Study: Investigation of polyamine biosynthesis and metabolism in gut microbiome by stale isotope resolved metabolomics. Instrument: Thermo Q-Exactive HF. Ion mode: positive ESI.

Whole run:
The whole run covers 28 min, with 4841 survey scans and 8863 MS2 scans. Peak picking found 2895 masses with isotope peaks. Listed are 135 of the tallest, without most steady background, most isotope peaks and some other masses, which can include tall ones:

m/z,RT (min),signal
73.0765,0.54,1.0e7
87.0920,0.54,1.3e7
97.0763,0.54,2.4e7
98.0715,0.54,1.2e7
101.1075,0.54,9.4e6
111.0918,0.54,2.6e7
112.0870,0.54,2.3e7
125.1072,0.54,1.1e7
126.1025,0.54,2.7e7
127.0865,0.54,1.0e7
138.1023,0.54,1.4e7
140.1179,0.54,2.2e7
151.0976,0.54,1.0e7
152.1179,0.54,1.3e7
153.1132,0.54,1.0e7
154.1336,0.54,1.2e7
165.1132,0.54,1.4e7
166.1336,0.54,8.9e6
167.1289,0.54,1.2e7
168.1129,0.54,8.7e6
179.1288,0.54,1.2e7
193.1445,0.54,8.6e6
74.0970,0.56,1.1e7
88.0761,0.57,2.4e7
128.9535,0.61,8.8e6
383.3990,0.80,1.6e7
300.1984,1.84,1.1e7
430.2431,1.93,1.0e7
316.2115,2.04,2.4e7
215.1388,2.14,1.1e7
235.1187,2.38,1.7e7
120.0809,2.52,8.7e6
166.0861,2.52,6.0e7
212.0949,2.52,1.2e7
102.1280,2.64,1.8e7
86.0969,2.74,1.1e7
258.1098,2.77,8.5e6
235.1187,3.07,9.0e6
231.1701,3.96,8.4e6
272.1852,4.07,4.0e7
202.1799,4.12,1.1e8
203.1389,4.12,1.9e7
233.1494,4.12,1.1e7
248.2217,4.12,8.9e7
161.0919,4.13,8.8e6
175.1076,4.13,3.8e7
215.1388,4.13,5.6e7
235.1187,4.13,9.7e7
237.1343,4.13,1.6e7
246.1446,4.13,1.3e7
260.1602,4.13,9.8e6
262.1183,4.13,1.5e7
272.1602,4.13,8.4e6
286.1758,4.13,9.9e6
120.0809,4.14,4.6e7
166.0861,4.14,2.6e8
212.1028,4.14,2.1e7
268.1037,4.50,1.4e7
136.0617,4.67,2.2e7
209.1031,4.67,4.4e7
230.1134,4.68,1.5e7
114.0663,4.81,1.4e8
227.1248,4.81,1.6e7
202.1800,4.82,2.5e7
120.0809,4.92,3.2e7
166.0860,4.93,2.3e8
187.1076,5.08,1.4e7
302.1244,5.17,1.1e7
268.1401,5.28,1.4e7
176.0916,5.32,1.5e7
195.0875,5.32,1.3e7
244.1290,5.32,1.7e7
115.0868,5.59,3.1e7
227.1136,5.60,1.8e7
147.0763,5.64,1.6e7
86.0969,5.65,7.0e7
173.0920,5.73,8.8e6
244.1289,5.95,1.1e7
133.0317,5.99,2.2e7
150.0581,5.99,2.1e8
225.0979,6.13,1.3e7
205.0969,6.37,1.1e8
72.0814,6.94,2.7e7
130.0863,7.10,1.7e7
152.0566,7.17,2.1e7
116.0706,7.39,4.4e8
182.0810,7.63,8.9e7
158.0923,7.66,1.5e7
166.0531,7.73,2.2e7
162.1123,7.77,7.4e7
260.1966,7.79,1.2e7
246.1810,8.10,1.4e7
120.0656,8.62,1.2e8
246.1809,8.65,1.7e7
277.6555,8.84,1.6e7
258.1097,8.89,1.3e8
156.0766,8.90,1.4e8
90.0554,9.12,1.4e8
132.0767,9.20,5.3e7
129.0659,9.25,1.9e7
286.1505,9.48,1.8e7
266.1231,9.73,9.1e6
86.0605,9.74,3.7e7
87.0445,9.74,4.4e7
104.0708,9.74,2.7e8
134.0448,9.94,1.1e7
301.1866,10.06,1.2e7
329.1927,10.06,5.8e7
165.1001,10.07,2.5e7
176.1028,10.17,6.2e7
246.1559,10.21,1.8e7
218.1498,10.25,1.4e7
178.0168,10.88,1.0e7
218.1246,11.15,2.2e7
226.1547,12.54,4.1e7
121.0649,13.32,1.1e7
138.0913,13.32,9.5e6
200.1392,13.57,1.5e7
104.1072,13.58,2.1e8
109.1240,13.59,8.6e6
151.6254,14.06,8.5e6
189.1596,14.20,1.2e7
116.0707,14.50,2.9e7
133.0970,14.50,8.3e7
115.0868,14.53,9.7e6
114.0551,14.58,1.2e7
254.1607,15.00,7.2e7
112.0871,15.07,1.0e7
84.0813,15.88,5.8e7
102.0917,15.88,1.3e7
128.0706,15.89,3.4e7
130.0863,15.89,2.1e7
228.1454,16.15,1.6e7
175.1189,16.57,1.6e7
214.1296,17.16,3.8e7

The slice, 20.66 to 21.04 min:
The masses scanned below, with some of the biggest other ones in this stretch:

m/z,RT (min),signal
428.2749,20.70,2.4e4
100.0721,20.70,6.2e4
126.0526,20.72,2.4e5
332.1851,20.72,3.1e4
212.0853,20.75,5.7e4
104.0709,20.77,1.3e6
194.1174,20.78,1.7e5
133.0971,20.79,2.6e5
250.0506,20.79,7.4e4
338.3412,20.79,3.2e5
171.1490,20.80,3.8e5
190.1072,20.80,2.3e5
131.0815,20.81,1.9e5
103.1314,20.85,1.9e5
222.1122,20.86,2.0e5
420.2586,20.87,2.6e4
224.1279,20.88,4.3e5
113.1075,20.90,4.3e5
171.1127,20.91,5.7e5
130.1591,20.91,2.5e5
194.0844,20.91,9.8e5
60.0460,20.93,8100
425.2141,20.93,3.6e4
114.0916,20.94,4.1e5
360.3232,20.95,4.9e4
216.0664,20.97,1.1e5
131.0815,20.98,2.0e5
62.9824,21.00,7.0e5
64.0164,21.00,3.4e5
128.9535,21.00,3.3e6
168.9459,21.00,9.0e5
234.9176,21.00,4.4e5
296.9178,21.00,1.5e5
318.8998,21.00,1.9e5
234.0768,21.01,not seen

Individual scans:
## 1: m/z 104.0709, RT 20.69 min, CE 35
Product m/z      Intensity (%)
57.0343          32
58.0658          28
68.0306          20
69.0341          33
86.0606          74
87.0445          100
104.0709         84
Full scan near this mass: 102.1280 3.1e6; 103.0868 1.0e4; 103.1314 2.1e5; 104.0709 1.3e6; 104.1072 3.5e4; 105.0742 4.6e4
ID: Likely formula C4H9NO2 ([M+H]+, ion C4H10NO2+).
Assigned peaks: 57.0343 C3H5O+ | 58.0658 C3H8N+ | 69.0341 C4H5O+ | 86.0606 C4H8NO+ | 87.0445 C4H7O2+ | 104.0709 precursor
Chance of each structure for C4H9NO2 [M+H]+: gamma-Aminobutyric acid, NCCCC(=O)O: 0.36 | none of these: 0.64

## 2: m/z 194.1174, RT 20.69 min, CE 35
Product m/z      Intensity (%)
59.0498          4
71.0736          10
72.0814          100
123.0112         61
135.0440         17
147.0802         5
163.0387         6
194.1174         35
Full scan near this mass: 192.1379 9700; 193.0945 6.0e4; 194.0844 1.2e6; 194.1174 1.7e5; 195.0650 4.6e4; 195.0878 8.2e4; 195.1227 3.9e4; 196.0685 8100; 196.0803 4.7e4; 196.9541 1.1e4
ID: Ion formula C11H16NO2+; adduct and structure open.
Assigned peaks: 59.0498 C3H7O+ | 72.0814 C4H10N+ | 135.0440 C8H7O2+ | 147.0802 C10H11O+ | 194.1174 precursor

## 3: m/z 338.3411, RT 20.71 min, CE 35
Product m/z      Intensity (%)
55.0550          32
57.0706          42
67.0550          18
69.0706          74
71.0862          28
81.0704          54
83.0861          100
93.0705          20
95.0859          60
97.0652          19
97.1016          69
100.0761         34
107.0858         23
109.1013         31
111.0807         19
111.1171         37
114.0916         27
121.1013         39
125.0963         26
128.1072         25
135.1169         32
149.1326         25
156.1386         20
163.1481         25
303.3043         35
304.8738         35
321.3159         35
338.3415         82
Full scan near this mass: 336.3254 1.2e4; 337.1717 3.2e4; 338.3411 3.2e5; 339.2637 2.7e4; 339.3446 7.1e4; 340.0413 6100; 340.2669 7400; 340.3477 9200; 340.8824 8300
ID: Likely formula C22H43NO ([M+H]+, ion C22H44NO+). Likely class: Fatty Acyls.
Assigned peaks: 55.0550 C4H7+ | 57.0706 C4H9+ | 67.0550 C5H7+ | 69.0706 C5H9+ | 71.0862 C5H11+ | 81.0704 C6H9+ | 83.0861 C6H11+ | 93.0705 C7H9+ | 95.0859 C7H11+ | 97.0652 C6H9O+ | 97.1016 C7H13+ | 100.0761 C5H10NO+ | 107.0858 C8H11+ | 109.1013 C8H13+ | 111.0807 C7H11O+ | 111.1171 C8H15+ | 114.0916 C6H12NO+ | 121.1013 C9H13+ | 125.0963 C8H13O+ | 128.1072 C7H14NO+ | 135.1169 C10H15+ | 149.1326 C11H17+ | 156.1386 C9H18NO+ | 163.1481 C12H19+ | 321.3159 C22H41O+ | 338.3415 precursor

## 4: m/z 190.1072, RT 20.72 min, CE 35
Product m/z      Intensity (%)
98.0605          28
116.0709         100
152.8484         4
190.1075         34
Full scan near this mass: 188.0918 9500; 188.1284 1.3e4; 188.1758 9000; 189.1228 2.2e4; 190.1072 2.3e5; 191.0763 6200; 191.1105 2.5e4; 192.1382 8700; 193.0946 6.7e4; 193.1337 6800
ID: Ion formula C8H16NO4+; adduct and structure open.
Assigned peaks: 98.0605 C5H8NO+ | 116.0709 C5H10NO2+ | 190.1075 precursor

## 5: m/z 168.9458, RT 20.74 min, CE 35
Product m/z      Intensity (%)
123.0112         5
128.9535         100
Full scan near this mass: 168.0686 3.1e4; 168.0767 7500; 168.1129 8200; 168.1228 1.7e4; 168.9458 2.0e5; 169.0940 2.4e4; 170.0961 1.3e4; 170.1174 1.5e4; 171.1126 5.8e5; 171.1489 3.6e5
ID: Likely inorganic or metal-containing ion.

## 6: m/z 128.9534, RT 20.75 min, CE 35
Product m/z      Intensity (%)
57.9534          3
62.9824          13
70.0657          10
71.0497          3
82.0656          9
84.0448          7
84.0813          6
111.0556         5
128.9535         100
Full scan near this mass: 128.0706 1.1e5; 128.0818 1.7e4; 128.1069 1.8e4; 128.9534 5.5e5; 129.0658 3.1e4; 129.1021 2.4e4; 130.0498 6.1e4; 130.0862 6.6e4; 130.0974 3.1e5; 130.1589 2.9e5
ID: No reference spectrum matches. Formula: undetermined.

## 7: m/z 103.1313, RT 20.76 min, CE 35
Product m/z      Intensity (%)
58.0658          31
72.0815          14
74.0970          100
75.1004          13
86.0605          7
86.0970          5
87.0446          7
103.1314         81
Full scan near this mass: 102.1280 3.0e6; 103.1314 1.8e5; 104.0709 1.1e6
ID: Tentatively Triethylamine, CCN(CC)CC (C6H15N, [M+H]+). Likely class: Organonitrogen compounds. What was isolated is the M+1 isotope of that ion.

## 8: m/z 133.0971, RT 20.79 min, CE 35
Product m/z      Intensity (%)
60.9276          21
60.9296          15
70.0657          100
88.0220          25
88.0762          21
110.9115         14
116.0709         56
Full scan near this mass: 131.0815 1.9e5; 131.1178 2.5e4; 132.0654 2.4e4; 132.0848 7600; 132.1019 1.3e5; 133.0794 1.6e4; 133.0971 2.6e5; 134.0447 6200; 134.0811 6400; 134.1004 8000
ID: Likely formula C5H12N2O2 ([M+H]+, ion C5H13N2O2+). Likely class: Carboxylic acids and derivatives.
Assigned peaks: 70.0657 C4H8N+ | 88.0762 C4H10NO+ | 116.0709 C5H10NO2+
Chance of each structure for C5H12N2O2 [M+H]+: Ornithine, NCCCC(N)C(=O)O: 0.20 | none of these: 0.80

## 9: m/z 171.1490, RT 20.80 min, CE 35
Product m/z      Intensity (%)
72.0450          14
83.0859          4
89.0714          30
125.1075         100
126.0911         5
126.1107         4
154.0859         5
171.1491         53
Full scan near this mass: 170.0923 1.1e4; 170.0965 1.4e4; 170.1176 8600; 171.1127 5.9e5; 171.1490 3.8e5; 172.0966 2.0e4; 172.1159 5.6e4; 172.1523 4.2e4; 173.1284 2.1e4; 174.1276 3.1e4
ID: Likely formula C9H18N2O ([M+H]+, ion C9H19N2O+). The spectrum may be mixed.
Assigned peaks: 72.0450 C3H6NO+ | 83.0859 C6H11+ | 89.0714 C3H9N2O+ | 125.1075 C7H13N2+ | 126.0911 C7H12NO+ | 171.1491 precursor

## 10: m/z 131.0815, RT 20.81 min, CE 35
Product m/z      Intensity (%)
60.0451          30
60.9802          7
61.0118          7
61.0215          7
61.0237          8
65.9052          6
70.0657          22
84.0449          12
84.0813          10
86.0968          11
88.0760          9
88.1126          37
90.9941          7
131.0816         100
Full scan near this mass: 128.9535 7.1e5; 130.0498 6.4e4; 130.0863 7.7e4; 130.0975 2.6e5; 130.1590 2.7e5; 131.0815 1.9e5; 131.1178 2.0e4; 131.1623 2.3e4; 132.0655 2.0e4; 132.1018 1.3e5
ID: Ion formula C5H11N2O2+; adduct and structure open. This scan alone may not settle the call.

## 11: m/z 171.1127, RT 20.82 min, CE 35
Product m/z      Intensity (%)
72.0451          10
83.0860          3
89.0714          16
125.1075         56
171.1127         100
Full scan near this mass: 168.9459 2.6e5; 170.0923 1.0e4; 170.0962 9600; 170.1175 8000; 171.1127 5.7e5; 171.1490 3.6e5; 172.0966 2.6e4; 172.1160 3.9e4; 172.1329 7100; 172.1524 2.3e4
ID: Likely formula C8H14N2O2 ([M+H]+, ion C8H15N2O2+). Likely class: Carboxylic acids and derivatives.
Assigned peaks: 72.0451 C3H6NO+ | 83.0860 C6H11+ | 89.0714 C3H9N2O+ | 125.1075 C7H13N2+ | 171.1127 precursor

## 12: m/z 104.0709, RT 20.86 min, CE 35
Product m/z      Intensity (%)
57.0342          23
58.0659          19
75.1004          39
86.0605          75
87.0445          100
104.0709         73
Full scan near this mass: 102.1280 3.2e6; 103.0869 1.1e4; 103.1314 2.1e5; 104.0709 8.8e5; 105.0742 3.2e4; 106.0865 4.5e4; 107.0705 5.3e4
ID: Tentatively 3-aminoisobutanoic acid, CC(CN)C(=O)O (C4H9NO2, [M+H]+). Likely class: Carboxylic acids and derivatives.
Assigned peaks: 57.0342 C3H5O+ | 58.0659 C3H8N+ | 86.0605 C4H8NO+ | 87.0445 C4H7O2+ | 104.0709 precursor
Chance of each structure for C4H9NO2 [M+H]+: 3-aminoisobutanoic acid, CC(CN)C(=O)O: 0.68 | none of these: 0.32

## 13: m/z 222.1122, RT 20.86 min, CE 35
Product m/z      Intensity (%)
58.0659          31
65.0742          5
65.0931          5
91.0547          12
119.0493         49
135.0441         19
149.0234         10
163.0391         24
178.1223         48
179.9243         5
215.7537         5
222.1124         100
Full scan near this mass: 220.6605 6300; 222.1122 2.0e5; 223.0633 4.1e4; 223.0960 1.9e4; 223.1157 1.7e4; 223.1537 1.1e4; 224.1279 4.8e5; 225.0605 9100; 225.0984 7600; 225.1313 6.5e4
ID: Ion formula C12H16NO3+; adduct and structure open.
Assigned peaks: 58.0659 C3H8N+ | 91.0547 C7H7+ | 119.0493 C8H7O+ | 135.0441 C8H7O2+ | 149.0234 C8H5O3+ | 163.0391 C9H7O3+ | 178.1223 C11H16NO+ | 222.1124 precursor
Chance of each structure for C12H16NO3 [M]+: C[N+](C)(C)CC(=O)c1ccc(C(=O)O)cc1 (in silico): 0.09 | C[N+](C)(C)C(C(=O)O)C(=O)c1ccccc1 (in silico): 0.07 | none of these: 0.84

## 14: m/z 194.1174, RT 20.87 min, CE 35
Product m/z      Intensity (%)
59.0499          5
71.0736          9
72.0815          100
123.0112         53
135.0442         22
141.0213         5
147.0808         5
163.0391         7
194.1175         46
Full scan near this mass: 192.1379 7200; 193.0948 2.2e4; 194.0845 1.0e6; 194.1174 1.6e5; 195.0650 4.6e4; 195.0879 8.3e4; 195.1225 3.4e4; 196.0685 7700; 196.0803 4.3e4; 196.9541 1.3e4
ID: Ion formula C11H16NO2+; adduct and structure open.
Assigned peaks: 59.0499 C3H7O+ | 72.0815 C4H10N+ | 135.0442 C8H7O2+ | 147.0808 C10H11O+ | 194.1175 precursor

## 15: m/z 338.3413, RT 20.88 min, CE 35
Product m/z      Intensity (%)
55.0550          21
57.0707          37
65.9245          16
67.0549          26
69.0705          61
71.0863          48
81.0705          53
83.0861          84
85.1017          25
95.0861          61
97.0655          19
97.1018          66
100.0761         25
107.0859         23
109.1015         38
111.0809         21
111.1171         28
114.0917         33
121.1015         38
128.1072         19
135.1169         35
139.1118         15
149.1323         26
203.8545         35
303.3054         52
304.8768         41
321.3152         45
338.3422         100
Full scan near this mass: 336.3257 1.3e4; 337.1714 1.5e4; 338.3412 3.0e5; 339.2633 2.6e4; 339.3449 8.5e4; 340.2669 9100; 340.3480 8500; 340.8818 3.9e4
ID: Likely formula C22H43NO ([M+H]+, ion C22H44NO+). Likely class: Fatty Acyls.
Assigned peaks: 55.0550 C4H7+ | 57.0707 C4H9+ | 67.0549 C5H7+ | 69.0705 C5H9+ | 71.0863 C5H11+ | 81.0705 C6H9+ | 83.0861 C6H11+ | 85.1017 C6H13+ | 95.0861 C7H11+ | 97.0655 C6H9O+ | 97.1018 C7H13+ | 100.0761 C5H10NO+ | 107.0859 C8H11+ | 109.1015 C8H13+ | 111.0809 C7H11O+ | 111.1171 C8H15+ | 114.0917 C6H12NO+ | 121.1015 C9H13+ | 128.1072 C7H14NO+ | 135.1169 C10H15+ | 139.1118 C9H15O+ | 149.1323 C11H17+ | 303.3054 C22H39+ | 321.3152 C22H41O+ | 338.3422 precursor

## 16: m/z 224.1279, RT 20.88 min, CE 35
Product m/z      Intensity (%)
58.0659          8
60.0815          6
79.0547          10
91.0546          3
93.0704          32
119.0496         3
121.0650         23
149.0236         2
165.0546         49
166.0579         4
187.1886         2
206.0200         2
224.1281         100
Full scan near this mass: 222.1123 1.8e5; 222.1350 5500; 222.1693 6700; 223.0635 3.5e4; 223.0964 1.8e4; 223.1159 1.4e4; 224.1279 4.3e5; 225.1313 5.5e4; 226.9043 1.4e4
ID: Ion formula C12H18NO3+; adduct and structure open.
Assigned peaks: 58.0659 C3H8N+ | 60.0815 C3H10N+ | 79.0547 C6H7+ | 91.0546 C7H7+ | 93.0704 C7H9+ | 119.0496 C8H7O+ | 121.0650 C8H9O+ | 165.0546 C9H9O3+ | 224.1281 precursor
Chance of each structure for C12H18NO3 [M]+: tyrosine betaine, C[N+](C)(C)C(Cc1ccc(O)cc1)C(=O)O: 0.10 | C[N+](C)(C)CC(OC(=O)O)c1ccccc1 (in silico): 0.05 | none of these: 0.85

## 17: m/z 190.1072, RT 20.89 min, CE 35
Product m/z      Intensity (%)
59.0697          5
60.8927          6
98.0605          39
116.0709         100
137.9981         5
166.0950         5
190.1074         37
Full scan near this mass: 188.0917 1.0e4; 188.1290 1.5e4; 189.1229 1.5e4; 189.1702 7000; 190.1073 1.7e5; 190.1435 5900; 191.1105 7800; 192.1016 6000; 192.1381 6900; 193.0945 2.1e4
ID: Ion formula C8H16NO4+; adduct and structure open.
Assigned peaks: 98.0605 C5H8NO+ | 116.0709 C5H10NO2+ | 190.1074 precursor

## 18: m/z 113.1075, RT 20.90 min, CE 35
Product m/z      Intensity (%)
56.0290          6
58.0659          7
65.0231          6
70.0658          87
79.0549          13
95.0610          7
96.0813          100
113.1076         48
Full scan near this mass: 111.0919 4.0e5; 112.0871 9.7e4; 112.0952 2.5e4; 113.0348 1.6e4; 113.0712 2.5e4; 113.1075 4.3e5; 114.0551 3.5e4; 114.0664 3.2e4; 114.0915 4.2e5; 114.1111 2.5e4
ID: Likely formula C6H12N2 ([M+H]+, ion C6H13N2+).
Assigned peaks: 58.0659 C3H8N+ | 70.0658 C4H8N+ | 96.0813 C6H10N+ | 113.1076 precursor

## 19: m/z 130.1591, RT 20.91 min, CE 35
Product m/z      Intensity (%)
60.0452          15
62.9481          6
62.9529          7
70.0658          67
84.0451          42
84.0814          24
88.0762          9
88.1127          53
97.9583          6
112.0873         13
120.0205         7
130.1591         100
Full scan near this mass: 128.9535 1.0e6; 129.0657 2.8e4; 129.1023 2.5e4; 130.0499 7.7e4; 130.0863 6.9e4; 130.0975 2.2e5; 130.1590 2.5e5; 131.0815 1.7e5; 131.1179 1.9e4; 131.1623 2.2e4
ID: Ion formula C8H20N+; adduct and structure open. The spectrum may be mixed.

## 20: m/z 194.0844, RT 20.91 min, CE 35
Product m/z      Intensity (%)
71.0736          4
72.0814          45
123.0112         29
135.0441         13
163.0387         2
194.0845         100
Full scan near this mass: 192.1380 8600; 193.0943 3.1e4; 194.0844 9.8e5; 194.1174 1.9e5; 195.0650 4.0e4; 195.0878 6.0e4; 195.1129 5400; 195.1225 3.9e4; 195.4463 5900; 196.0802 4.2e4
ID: Tentatively 3-[2-hydroxypropyl(methyl)amino]propane-1-sulfonic acid, CC(O)CN(C)CCCS(=O)(=O)O or a related isomer (C7H17NO4S, [M+H-H2O]+).
Assigned peaks: 72.0814 C4H10N+ | 123.0112 C3H7O3S+ | 194.0845 precursor
Chance of each structure for C7H17NO4S [M+H-H2O]+: 3-[2-hydroxypropyl(methyl)amino]propane-1-sulfonic acid, CC(O)CN(C)CCCS(=O)(=O)O: 0.27 | C[N+](C)(CCO)CCCS(=O)(=O)[O-]: 0.03 | none of these: 0.70

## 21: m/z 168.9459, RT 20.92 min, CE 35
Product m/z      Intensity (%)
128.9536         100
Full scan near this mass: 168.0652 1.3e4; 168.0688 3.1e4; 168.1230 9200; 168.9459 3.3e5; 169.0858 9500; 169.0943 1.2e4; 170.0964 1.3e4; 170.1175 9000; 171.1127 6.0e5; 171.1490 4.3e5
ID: Likely inorganic or metal-containing ion.

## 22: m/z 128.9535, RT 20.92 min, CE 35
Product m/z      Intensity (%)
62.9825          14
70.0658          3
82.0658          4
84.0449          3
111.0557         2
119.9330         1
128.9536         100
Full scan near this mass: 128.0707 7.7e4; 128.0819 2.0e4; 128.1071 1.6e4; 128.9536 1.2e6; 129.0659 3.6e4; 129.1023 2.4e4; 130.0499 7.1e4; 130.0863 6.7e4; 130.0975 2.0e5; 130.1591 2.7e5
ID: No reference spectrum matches. Formula: undetermined.

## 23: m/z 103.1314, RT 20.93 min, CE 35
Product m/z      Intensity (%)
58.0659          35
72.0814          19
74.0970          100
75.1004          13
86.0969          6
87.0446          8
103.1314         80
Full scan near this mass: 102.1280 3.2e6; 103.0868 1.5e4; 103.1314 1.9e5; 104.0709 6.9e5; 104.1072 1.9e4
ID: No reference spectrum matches. Formula: undetermined.

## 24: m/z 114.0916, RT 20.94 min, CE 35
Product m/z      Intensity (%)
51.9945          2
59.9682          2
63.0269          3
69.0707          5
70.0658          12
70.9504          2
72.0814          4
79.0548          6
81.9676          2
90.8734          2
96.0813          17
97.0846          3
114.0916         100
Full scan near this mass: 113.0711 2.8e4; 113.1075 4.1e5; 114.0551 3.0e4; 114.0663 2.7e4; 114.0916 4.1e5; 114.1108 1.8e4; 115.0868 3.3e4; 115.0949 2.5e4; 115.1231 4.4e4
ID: Likely formula C6H11NO ([M+H]+, ion C6H12NO+).
Assigned peaks: 69.0707 C5H9+ | 70.0658 C4H8N+ | 72.0814 C4H10N+ | 79.0548 C6H7+ | 96.0813 C6H10N+ | 114.0916 precursor
Chance of each structure for C6H13NO2 [M+H-H2O]+: Aminocaproic acid, NCCCCCC(=O)O: 0.08 | Leucine, CC(C)CC(N)C(=O)O: 0.03 | none of these: 0.89

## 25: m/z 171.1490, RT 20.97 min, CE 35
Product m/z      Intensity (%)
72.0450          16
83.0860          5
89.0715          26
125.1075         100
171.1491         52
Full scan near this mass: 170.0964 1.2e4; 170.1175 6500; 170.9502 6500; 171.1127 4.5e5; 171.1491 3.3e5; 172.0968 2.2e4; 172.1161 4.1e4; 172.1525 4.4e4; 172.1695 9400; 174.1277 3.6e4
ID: Likely formula C9H18N2O ([M+H]+, ion C9H19N2O+). The spectrum may be mixed.
Assigned peaks: 72.0450 C3H6NO+ | 83.0860 C6H11+ | 89.0715 C3H9N2O+ | 125.1075 C7H13N2+ | 171.1491 precursor

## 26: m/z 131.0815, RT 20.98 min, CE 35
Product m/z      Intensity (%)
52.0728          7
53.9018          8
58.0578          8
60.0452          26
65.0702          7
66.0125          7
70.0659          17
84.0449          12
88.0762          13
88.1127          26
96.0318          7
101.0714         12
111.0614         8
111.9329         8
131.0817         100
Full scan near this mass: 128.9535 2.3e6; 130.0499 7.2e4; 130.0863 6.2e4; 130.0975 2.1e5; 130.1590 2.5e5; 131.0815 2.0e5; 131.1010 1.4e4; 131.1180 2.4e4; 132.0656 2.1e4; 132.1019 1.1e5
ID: Ion formula C5H11N2O2+; adduct and structure open. This scan alone may not settle the call.

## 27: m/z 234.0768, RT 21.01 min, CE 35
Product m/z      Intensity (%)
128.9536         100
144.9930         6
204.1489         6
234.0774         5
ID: Ion formula C7H17NNaO4S+; adduct and structure open. Another ion of the same compound would help confirm this. Some main peaks are unassigned, so the spectrum may be mixed.

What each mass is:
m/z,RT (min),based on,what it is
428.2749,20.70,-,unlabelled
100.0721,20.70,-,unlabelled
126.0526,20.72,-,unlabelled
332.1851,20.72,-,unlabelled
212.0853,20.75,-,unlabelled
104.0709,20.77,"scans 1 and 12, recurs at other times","tentatively 3-aminoisobutanoic acid, C4H9NO2 [M+H]+ (perhaps background, or a peak's tail)"
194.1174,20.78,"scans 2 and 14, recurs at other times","C11H16NO2+ (perhaps background, or a peak's tail)"
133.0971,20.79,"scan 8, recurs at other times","probably C5H12N2O2 [M+H]+ (perhaps background, or a peak's tail)"
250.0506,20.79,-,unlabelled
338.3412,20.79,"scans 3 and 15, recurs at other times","probably C22H43NO [M+H]+ (perhaps background, or a peak's tail)"
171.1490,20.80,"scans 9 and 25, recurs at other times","probably C9H18N2O [M+H]+ (the spectrum may be mixed) (perhaps background, or a peak's tail)"
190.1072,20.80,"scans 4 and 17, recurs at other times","C8H16NO4+ (perhaps background, or a peak's tail)"
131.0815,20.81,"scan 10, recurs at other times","probably C5H11N2O2+ (perhaps background, or a peak's tail)"
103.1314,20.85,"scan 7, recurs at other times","perhaps an isotope peak of C6H16N+ (perhaps background, or a peak's tail)"
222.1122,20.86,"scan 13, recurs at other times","C12H16NO3+ (perhaps background, or a peak's tail)"
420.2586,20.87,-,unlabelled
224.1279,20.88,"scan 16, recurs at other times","C12H18NO3+ (perhaps background, or a peak's tail)"
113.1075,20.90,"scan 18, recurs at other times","probably C6H12N2 [M+H]+ (perhaps background, or a peak's tail)"
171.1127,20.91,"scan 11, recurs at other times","probably C8H14N2O2 [M+H]+ (perhaps background, or a peak's tail)"
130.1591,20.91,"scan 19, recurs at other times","probably C8H20N+ (the spectrum may be mixed) (perhaps background, or a peak's tail)"
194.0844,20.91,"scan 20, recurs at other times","tentatively 3-[2-hydroxypropyl(methyl)amino]propane-1-sulfonic acid or an isomer, C7H17NO4S [M+H-H2O]+, usually a lab contaminant (perhaps background, or a peak's tail)"
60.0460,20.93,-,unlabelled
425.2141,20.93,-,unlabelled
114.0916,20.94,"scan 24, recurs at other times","probably C6H11NO [M+H]+ (perhaps background, or a peak's tail)"
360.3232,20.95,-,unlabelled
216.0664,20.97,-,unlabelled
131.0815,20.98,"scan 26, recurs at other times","probably C5H11N2O2+ (perhaps background, or a peak's tail)"
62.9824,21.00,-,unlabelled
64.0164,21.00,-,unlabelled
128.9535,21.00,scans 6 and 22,unlabelled
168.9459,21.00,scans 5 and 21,probably an inorganic or metal-containing ion
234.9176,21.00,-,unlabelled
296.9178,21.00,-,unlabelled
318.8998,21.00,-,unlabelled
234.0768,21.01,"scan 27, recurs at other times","probably C7H17NNaO4S+ (the spectrum may be mixed) (not in the survey scan, so doubtful) (perhaps background, or a peak's tail)"